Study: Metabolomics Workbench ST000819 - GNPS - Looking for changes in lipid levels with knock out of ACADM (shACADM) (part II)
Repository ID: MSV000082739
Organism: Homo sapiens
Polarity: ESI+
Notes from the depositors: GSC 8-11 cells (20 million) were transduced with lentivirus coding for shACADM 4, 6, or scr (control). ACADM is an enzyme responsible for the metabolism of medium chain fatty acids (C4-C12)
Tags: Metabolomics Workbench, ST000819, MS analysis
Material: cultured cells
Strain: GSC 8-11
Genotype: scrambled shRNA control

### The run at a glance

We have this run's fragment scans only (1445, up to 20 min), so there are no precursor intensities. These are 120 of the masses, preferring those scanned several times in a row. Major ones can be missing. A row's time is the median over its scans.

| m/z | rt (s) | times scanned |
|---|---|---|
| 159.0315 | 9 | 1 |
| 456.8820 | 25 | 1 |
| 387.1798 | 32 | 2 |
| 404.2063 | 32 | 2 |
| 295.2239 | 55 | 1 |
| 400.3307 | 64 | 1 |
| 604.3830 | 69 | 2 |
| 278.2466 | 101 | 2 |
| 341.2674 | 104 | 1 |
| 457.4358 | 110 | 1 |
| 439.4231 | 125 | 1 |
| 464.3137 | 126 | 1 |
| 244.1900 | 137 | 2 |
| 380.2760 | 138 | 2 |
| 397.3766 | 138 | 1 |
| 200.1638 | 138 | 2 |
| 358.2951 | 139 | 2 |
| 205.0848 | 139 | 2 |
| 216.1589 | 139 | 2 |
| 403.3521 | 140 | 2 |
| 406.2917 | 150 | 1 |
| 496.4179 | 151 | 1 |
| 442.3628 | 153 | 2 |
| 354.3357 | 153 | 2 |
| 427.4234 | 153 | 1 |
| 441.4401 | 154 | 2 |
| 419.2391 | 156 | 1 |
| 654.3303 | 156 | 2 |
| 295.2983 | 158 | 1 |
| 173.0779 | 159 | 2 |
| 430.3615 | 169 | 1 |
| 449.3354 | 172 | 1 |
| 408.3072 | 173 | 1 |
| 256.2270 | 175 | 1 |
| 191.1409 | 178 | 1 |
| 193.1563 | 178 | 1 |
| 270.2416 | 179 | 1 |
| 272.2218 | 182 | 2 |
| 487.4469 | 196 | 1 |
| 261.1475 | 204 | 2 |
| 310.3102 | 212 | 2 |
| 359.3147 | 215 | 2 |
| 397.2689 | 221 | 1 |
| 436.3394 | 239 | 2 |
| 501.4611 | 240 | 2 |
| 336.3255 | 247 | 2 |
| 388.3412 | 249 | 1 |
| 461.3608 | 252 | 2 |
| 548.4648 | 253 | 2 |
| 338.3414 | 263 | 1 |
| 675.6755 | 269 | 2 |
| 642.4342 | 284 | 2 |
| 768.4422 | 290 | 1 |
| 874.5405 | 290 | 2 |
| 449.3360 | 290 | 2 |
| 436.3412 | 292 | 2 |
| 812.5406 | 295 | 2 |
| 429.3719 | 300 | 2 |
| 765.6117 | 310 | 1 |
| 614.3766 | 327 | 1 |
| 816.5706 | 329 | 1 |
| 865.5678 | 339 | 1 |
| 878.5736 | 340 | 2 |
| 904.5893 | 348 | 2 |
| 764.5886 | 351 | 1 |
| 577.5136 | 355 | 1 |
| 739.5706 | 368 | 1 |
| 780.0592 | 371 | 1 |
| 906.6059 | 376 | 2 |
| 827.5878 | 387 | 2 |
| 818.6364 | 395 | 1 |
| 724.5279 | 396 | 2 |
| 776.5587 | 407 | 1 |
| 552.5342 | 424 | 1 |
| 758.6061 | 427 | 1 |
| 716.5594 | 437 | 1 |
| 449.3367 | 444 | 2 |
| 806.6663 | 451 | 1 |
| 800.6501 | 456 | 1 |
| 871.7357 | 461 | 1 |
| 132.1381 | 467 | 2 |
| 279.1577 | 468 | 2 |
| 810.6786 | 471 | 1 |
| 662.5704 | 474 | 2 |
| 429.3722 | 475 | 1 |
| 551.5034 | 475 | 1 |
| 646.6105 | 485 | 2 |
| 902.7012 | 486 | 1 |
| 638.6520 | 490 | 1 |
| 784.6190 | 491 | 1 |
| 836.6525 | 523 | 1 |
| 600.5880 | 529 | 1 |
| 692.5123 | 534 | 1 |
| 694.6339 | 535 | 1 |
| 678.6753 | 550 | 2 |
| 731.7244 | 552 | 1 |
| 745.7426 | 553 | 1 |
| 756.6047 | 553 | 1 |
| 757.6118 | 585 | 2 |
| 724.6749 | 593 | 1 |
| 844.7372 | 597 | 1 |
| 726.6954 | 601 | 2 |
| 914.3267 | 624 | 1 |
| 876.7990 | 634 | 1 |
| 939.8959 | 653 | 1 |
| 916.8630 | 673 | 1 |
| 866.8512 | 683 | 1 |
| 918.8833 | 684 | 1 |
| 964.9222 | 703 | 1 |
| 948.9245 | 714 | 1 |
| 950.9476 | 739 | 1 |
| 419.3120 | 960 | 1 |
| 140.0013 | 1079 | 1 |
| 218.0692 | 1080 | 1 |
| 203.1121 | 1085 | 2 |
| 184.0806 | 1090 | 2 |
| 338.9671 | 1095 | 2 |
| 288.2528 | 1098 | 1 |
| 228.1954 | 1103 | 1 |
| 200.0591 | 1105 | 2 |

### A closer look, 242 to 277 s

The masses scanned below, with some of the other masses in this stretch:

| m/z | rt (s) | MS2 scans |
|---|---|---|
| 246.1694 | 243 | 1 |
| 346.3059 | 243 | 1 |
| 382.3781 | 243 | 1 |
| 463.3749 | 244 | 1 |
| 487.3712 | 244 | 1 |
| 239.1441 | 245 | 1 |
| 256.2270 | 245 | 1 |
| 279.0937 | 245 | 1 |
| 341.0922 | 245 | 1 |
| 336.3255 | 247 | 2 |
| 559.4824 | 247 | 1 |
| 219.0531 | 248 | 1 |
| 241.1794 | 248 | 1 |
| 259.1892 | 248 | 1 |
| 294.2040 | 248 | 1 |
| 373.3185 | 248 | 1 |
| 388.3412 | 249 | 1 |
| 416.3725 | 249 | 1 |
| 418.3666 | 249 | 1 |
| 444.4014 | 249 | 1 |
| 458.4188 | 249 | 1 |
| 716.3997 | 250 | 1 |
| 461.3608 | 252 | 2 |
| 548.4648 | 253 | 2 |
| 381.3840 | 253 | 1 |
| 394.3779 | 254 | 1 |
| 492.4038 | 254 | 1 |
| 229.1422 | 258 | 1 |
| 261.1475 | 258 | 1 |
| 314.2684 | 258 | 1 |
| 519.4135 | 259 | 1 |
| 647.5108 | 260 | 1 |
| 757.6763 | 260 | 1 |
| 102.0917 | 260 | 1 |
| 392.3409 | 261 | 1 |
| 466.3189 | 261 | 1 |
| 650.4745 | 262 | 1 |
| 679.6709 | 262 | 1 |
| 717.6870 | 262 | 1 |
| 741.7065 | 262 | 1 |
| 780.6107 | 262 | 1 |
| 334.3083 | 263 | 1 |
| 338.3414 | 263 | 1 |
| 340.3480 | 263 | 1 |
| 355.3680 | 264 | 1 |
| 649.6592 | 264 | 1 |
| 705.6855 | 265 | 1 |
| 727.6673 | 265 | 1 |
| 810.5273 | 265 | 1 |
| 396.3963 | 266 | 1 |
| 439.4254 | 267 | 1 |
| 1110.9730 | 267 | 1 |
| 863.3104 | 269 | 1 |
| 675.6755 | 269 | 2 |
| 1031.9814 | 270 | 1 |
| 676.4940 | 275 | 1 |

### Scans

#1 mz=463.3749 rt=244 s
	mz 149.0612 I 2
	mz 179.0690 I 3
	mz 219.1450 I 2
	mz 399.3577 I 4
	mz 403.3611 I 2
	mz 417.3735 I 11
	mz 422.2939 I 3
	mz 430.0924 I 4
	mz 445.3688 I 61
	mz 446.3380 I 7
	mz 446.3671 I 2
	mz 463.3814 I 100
Best ion formula, uncertain: C29H51O4+.
Fragment ions: m/z 463.3814 C29H51O4+ precursor; m/z 445.3688 C29H49O3+; m/z 417.3735 C28H49O2+; m/z 179.0690 C10H11O3+
Candidates for C29H50O4 [M+H]+, with the chance of each: CC(=O)C12OC(C)(CCCC(C)CCCC(C)CCCC(C)C)CCC1(O)C(=O)C(C)=C2C, p=0.11; Alpha-Tocospiro A, CC(=O)C1(O)C(C)=C(C)C(=O)C12CCC(C)(CCCC(C)CCCC(C)CCCC(C)C)O2, p=0.09; CC1=C(C)C(=O)C2(CCC(C)(O)CCCC(C)CCCC(C)CCCC(C)C)OC2(C)C1=O, p=0.04; 6-henicosyl-2,4-dihydroxy-3-methylbenzoic acid, CCCCCCCCCCCCCCCCCCCCCc1cc(O)c(C)c(O)c1C(=O)O, p=0.04; other, p=0.72

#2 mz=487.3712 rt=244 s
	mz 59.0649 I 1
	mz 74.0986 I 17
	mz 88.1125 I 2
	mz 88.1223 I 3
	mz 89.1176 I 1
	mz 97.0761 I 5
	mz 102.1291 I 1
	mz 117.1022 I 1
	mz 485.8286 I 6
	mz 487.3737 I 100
Fragments with one fitting formula: 117.1022 C5H13N2O+, 97.0761 C5H9N2+, 88.1125 C5H14N+. Formula: undetermined. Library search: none.

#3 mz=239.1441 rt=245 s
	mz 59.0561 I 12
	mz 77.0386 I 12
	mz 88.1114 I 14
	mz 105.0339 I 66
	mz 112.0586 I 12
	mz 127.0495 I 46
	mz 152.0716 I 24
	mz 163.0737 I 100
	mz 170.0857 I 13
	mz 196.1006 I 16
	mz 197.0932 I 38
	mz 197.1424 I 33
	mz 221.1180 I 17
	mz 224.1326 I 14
Fragments with one fitting formula: 77.0386 C6H5+. Formula: undetermined. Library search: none.

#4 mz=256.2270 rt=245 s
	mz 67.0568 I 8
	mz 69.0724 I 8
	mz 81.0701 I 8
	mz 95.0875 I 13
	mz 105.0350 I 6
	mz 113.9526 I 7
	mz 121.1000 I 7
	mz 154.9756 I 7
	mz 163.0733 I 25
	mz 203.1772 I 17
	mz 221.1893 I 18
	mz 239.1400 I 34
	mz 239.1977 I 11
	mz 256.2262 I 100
Best ion formula, uncertain: C15H30NO2+.

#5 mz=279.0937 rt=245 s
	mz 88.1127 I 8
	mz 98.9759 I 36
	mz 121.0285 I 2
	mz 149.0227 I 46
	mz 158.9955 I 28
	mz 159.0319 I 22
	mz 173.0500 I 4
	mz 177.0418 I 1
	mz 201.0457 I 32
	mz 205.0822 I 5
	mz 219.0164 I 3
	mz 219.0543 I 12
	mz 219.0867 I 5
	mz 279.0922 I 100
The ion is C18H16OP+. Much of the strong signal is not assigned to this ion.

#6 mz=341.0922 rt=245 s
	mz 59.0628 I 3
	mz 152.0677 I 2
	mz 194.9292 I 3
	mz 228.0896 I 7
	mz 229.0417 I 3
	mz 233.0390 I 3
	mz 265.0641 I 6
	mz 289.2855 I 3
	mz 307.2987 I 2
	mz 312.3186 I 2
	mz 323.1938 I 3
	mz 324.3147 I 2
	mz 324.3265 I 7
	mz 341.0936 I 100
Formula: undetermined. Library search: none.

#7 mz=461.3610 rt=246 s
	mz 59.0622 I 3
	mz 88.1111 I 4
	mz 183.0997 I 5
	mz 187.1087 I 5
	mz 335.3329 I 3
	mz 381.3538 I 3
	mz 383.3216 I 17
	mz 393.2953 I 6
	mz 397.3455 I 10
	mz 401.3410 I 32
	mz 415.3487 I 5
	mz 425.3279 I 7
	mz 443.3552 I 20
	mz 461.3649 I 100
Best ion formula, uncertain: C29H49O4+.

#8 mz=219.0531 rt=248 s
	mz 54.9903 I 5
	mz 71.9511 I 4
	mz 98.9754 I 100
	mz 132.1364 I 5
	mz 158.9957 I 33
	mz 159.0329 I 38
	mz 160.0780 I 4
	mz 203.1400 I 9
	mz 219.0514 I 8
Reads as metal adduct ion.

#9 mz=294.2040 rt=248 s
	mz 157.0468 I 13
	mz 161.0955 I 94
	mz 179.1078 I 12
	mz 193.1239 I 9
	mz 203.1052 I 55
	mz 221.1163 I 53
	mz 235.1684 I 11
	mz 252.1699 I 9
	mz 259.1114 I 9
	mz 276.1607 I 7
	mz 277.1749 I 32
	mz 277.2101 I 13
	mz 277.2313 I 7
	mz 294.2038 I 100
Formula candidates: C17H28NO3+ 0.42. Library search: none.

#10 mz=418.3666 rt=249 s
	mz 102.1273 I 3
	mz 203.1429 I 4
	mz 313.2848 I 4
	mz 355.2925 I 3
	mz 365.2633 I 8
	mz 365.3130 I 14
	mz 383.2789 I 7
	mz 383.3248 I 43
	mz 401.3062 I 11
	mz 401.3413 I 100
Best ion formula, uncertain: C27H48NO2+. This ion alone may not settle the call.
Fragment ions: m/z 401.3413 C27H45O2+; m/z 203.1429 C14H19O+

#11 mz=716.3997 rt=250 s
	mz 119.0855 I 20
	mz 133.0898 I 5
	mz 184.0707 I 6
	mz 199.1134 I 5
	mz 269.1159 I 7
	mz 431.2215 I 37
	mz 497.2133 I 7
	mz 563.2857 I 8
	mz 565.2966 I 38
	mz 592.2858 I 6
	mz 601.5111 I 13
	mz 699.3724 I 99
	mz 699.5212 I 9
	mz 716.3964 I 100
Neutral losses: NH3 to 699.3724. Fragments with one fitting formula: 119.0855 C9H11+. Formula candidates: C43H53F3N3O3+ 0.09. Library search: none.

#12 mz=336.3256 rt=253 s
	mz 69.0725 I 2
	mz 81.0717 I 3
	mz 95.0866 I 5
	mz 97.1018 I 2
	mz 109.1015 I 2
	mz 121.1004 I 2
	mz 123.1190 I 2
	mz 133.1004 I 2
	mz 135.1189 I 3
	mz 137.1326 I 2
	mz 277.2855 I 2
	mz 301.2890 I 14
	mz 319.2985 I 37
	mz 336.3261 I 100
The ion is C22H42NO+.
Fragment ions: m/z 336.3261 C22H42NO+ precursor; m/z 319.2985 C22H39O+; m/z 301.2890 C22H37+; m/z 137.1326 C10H17+; m/z 133.1004 C10H13+; m/z 121.1004 C9H13+; m/z 109.1015 C8H13+; m/z 97.1018 C7H13+

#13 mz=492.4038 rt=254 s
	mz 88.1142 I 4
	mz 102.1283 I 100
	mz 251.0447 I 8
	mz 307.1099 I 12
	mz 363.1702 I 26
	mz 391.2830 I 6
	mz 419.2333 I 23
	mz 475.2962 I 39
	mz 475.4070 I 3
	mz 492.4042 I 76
Best ion formula, uncertain: C30H54NO4+. This spectrum alone may not be enough to confirm it.

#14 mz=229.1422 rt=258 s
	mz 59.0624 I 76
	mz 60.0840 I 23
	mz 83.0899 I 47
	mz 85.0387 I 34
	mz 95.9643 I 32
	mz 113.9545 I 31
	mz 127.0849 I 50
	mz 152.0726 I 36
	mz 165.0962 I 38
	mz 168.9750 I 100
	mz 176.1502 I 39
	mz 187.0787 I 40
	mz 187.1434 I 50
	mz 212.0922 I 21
Formula: undetermined. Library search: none.

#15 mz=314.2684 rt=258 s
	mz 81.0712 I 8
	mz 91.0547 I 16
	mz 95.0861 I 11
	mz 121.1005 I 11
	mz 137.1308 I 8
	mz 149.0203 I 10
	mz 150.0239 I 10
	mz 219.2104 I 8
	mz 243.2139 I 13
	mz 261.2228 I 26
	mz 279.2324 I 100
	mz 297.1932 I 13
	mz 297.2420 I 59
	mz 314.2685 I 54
Likely formula C18H32O3 ([M+NH4]+, ion C18H36NO3+).
Fragment ions: m/z 314.2685 C18H36NO3+ precursor; m/z 297.2420 C18H33O3+; m/z 279.2324 C18H31O2+; m/z 261.2228 C18H29O+; m/z 219.2104 C16H27+; m/z 121.1005 C9H13+; m/z 95.0861 C7H11+; m/z 91.0547 C7H7+

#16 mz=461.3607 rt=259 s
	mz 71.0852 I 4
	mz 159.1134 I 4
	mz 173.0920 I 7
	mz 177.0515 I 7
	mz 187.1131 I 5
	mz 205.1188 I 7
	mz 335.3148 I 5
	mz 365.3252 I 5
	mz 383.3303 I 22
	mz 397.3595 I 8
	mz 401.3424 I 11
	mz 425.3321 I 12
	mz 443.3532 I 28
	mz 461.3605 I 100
Likely formula C29H48O4 ([M+H]+, ion C29H49O4+). Class: Steroids and steroid derivatives.
Fragment ions: m/z 461.3605 C29H49O4+ precursor; m/z 443.3532 C29H47O3+; m/z 401.3424 C27H45O2+; m/z 383.3303 C27H43O+; m/z 71.0852 C5H11+
Candidates for C29H48O4 [M+H]+, with the chance of each: CC(=O)OC1CCC2(C)C3CCC4(C)C(C(C)CCCC(C)C)CCC4C3CC(=O)C2(O)C1, p=0.23; CC(=O)OC1CCC2(O)C(=O)CC3C4CCC(C(C)CCCC(C)C)C4(C)CCC3C2(C)C1, p=0.05; CC(=O)OC1CCC2(C)C3CCC4(C)C(C(C)CCCC(C)C)CCC4C34CCC2(C1)OO4, p=0.03; other, p=0.69

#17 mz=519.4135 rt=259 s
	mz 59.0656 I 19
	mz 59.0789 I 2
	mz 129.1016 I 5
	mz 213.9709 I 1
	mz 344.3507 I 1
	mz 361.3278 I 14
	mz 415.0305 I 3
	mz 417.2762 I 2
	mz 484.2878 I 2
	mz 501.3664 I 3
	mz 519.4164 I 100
Best ion formula, uncertain: C31H55N2O4+. This ion alone may not settle the call.

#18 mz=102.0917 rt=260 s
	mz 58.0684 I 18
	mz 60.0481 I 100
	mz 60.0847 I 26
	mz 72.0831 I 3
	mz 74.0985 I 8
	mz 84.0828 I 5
Best ion formula, uncertain: C5H12NO+. Much of the strong signal is not assigned to this ion.

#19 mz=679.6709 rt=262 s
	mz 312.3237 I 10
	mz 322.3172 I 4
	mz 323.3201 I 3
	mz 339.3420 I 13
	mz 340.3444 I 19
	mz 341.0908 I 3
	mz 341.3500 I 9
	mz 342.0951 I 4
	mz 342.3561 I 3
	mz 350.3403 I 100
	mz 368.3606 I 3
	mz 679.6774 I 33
Best ion formula, uncertain: C43H87N2O3+. This scan alone may not settle the call.
Fragment ions: m/z 679.6774 C43H87N2O3+ precursor; m/z 350.3403 C23H44NO+; m/z 312.3237 C20H42NO+

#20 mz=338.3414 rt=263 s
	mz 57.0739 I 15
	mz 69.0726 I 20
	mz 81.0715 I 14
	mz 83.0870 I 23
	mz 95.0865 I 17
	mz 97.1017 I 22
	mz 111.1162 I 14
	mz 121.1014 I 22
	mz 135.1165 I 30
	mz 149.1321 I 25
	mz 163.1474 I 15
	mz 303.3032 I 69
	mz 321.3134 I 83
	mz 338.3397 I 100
Tentatively the lipid FA 22:1 amide (C22H43NO, [M+H]+).
Fragment ions: m/z 338.3397 C22H44NO+ precursor; m/z 321.3134 C22H41O+; m/z 303.3032 C22H39+; m/z 163.1474 C12H19+; m/z 149.1321 C11H17+; m/z 135.1165 C10H15+; m/z 121.1014 C9H13+; m/z 111.1162 C8H15+; m/z 97.1017 C7H13+; m/z 95.0865 C7H11+

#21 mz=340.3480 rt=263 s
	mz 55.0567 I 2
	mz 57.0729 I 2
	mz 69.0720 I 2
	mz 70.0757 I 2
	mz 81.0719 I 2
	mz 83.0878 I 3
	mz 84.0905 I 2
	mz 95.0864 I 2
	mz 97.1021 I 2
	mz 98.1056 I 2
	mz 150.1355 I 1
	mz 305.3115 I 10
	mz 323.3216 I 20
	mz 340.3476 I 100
Best ion formula, uncertain: C22H44NO+. What was isolated is the M+2 isotope of that ion.

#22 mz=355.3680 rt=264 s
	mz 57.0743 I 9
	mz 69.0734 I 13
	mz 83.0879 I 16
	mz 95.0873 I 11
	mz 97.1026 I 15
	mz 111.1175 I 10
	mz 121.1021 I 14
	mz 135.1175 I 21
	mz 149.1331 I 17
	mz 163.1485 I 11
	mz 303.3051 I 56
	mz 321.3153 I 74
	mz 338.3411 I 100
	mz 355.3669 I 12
Appears at about the same time as scan 20, and the two masses fit one molecule, C22H43NO, as [M+H]+ there and [M+NH4]+ here. The ion is then C22H47N2O+.

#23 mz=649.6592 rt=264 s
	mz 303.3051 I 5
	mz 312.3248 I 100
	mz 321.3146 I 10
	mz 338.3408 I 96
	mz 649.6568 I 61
Best ion formula, uncertain: C42H85N2O2+.
Fragment ions: m/z 649.6568 C42H85N2O2+ precursor; m/z 338.3408 C22H44NO+; m/z 321.3146 C22H41O+; m/z 312.3248 C20H42NO+; m/z 303.3051 C22H39+

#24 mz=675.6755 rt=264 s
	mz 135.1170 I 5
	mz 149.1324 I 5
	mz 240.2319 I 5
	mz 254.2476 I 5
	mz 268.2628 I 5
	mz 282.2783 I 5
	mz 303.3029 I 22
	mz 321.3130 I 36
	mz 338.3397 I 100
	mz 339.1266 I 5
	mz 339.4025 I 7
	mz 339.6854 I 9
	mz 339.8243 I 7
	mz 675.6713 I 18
Best ion formula, uncertain: C44H87N2O2+. This scan alone may not settle the call.
Fragment ions: m/z 675.6713 C44H87N2O2+ precursor; m/z 338.3397 C22H44NO+; m/z 321.3130 C22H41O+; m/z 303.3029 C22H39+; m/z 282.2783 C18H36NO+; m/z 268.2628 C17H34NO+; m/z 254.2476 C16H32NO+; m/z 240.2319 C15H30NO+; m/z 149.1324 C11H17+; m/z 135.1170 C10H15+

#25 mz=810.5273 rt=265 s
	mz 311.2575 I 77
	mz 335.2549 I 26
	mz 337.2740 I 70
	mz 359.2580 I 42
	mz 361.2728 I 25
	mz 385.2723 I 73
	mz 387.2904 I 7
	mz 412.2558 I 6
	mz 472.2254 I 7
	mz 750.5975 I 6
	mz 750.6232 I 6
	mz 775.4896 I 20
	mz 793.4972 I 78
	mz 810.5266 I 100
Best ion formula, uncertain: C44H77NO10P+.
Fragment ions: m/z 810.5266 C44H77NO10P+ precursor; m/z 793.4972 C44H74O10P+; m/z 775.4896 C44H72O9P+; m/z 387.2904 C25H39O3+; m/z 361.2728 C23H37O3+; m/z 359.2580 C23H35O3+; m/z 337.2740 C21H37O3+; m/z 311.2575 C19H35O3+

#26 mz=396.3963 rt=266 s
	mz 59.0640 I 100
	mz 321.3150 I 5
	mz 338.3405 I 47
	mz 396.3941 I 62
Best ion formula, uncertain: C24H50N3O+. This ion alone may not settle the call.

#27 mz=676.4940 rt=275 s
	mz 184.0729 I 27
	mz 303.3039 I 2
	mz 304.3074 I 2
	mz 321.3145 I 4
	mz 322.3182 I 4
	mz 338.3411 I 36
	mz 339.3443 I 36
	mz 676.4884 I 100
The ion is C36H71NO8P+. Class: Glycerophospholipids.
Fragment ions: m/z 676.4884 C36H71NO8P+ precursor; m/z 338.3411 C22H44NO+; m/z 321.3145 C22H41O+; m/z 303.3039 C22H39+; m/z 184.0729 C5H15NO4P+

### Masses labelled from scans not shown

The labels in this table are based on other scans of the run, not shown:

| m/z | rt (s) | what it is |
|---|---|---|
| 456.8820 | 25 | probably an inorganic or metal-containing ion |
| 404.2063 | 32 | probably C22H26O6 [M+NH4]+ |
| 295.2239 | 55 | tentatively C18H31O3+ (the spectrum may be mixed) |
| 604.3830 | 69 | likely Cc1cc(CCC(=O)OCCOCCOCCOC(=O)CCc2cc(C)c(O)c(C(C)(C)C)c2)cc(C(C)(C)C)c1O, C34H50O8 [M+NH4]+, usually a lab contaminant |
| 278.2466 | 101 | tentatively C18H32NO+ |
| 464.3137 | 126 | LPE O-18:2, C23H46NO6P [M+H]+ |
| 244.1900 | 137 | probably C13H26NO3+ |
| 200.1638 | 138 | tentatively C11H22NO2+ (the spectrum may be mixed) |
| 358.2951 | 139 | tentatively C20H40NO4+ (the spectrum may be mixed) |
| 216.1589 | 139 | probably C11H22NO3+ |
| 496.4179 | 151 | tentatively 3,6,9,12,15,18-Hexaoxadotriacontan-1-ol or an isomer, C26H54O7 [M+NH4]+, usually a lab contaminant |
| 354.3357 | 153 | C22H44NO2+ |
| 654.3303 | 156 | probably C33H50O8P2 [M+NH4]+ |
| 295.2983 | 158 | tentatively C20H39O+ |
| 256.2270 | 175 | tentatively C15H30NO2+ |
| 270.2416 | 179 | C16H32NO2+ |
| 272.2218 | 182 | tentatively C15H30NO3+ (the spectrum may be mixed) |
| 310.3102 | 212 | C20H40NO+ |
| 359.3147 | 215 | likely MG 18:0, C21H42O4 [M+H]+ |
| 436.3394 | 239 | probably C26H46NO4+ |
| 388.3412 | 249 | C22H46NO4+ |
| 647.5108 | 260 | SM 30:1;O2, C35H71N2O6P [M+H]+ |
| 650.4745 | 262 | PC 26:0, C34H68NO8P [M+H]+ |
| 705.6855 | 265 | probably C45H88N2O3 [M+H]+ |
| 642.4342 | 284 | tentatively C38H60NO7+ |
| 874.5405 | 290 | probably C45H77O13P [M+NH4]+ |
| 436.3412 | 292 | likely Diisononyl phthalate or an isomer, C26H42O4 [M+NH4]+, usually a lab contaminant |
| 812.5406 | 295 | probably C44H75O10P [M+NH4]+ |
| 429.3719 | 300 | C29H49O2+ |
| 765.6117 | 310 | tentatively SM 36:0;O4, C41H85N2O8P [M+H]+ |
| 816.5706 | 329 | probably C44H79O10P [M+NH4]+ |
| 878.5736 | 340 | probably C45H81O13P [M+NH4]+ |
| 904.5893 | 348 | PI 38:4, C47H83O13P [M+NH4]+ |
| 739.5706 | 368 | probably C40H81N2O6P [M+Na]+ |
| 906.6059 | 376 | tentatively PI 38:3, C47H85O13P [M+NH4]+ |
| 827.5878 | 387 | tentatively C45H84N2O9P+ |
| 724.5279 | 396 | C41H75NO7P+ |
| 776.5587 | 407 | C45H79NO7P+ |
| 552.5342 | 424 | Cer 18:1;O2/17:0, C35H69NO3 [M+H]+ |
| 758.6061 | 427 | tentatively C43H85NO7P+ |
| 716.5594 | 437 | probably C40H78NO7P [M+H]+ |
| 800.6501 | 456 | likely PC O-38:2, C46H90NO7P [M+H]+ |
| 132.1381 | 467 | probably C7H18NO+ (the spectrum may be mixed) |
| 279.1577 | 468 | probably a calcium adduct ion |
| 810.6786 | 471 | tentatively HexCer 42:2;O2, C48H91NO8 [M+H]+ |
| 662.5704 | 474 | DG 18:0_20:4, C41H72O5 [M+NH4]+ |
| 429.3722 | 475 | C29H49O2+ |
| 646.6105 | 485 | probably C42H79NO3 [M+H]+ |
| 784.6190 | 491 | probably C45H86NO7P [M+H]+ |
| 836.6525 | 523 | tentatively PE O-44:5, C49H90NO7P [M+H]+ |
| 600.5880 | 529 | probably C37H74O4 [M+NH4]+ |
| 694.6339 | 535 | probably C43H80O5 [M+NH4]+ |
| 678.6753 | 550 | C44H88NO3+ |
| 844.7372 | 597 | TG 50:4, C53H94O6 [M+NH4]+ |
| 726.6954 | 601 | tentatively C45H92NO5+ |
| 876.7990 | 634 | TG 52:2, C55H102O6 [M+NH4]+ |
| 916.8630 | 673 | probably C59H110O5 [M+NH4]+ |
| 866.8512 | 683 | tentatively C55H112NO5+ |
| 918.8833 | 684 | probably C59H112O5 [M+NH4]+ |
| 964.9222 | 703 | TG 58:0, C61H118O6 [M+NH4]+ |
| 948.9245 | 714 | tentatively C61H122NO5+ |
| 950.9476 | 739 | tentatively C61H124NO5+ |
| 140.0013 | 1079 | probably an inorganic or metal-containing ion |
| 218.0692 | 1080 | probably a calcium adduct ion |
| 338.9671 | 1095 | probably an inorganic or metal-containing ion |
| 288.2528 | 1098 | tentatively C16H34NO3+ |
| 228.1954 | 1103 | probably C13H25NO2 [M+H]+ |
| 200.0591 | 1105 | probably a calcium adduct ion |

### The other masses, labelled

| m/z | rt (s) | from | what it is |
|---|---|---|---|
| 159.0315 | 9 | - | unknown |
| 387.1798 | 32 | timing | probably [M+H]+ of the molecule that gives 404.2063 (C22H26O6) |
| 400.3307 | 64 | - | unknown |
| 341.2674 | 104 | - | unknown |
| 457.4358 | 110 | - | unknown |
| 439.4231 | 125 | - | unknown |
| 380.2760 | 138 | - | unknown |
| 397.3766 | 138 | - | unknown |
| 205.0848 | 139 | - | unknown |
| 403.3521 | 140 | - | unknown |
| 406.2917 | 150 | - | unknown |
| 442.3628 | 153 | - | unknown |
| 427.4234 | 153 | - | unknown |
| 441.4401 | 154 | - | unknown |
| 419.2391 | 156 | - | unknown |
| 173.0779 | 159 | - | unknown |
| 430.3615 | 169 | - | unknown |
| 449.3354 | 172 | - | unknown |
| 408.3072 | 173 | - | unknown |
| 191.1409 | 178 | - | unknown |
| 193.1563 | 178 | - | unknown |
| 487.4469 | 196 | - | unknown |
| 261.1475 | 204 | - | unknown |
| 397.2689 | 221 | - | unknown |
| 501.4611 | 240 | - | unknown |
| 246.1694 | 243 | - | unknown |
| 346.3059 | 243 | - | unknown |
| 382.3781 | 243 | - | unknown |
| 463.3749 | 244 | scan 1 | tentatively C29H51O4+ |
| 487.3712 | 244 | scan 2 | unknown |
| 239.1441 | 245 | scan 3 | unknown |
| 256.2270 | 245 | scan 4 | tentatively C15H30NO2+ |
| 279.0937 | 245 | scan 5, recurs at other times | probably C18H16OP+ (the spectrum may be mixed) (perhaps background, or a peak's tail) |
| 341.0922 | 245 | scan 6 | unknown |
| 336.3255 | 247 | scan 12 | C22H42NO+ |
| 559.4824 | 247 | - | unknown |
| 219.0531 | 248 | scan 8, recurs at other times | probably a metal adduct ion (perhaps background, or a peak's tail) |
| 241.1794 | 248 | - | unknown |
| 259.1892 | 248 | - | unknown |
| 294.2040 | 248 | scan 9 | unknown |
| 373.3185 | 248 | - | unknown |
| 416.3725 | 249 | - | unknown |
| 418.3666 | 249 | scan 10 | tentatively C27H48NO2+ |
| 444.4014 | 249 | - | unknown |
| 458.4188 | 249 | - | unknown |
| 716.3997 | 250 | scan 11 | unknown |
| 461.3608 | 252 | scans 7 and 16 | probably C29H48O4 [M+H]+ |
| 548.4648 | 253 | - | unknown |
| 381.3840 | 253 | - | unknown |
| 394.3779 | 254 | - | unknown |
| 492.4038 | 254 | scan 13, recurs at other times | tentatively C30H54NO4+ (perhaps background, or a peak's tail) |
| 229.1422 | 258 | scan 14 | unknown |
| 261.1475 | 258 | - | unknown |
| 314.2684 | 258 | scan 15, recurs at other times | probably C18H32O3 [M+NH4]+ (perhaps background, or a peak's tail) |
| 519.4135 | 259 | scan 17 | tentatively C31H55N2O4+ |
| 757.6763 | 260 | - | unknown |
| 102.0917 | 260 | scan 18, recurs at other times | tentatively C5H12NO+ (the spectrum may be mixed) (perhaps background, or a peak's tail) |
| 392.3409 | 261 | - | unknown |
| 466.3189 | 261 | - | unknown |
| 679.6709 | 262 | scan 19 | tentatively C43H87N2O3+ |
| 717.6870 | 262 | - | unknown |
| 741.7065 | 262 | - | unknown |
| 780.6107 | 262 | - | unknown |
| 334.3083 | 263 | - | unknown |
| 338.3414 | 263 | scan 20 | tentatively FA 22:1 amide, C22H43NO [M+H]+, usually a lab contaminant |
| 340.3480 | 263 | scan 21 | perhaps an isotope peak of C22H44NO+ |
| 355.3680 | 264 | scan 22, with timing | probably [M+NH4]+ of the molecule that gives 338.3414 (tentatively FA 22:1 amide), usually a lab contaminant |
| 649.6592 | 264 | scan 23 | tentatively C42H85N2O2+ |
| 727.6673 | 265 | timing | probably [M+Na]+ of the molecule that gives 705.6855 (C45H88N2O3) |
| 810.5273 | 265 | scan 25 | tentatively C44H77NO10P+ |
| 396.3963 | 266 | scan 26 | tentatively C24H50N3O+ |
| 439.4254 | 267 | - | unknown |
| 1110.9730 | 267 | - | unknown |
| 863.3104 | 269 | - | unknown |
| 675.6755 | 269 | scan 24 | tentatively C44H87N2O2+ |
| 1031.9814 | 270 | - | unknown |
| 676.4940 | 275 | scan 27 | C36H71NO8P+ |
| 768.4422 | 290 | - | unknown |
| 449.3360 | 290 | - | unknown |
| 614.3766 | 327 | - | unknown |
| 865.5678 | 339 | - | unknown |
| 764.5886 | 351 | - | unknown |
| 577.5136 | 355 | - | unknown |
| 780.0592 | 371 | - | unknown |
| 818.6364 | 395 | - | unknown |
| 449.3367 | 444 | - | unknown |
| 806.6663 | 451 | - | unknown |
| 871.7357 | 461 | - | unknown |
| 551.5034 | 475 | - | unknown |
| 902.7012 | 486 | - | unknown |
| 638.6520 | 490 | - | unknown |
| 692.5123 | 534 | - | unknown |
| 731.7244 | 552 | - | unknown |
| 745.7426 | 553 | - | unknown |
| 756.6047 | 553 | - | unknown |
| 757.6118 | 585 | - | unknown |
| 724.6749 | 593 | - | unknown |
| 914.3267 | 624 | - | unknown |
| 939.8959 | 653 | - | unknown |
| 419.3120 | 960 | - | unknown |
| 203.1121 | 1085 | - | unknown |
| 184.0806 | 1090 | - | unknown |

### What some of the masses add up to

- At 32 s, 2 masses probably come from one molecule, C22H26O6: 404.2063 [M+NH4]+ and 387.1798 [M+H]+.
- At 263 s, 2 masses probably come from one molecule, tentatively FA 22:1 amide (C22H43NO), usually a lab contaminant: 338.3414 [M+H]+ and 355.3680 [M+NH4]+.
- At 265 s, 2 masses probably come from one molecule, C45H88N2O3: 705.6855 [M+H]+ and 727.6673 [M+Na]+.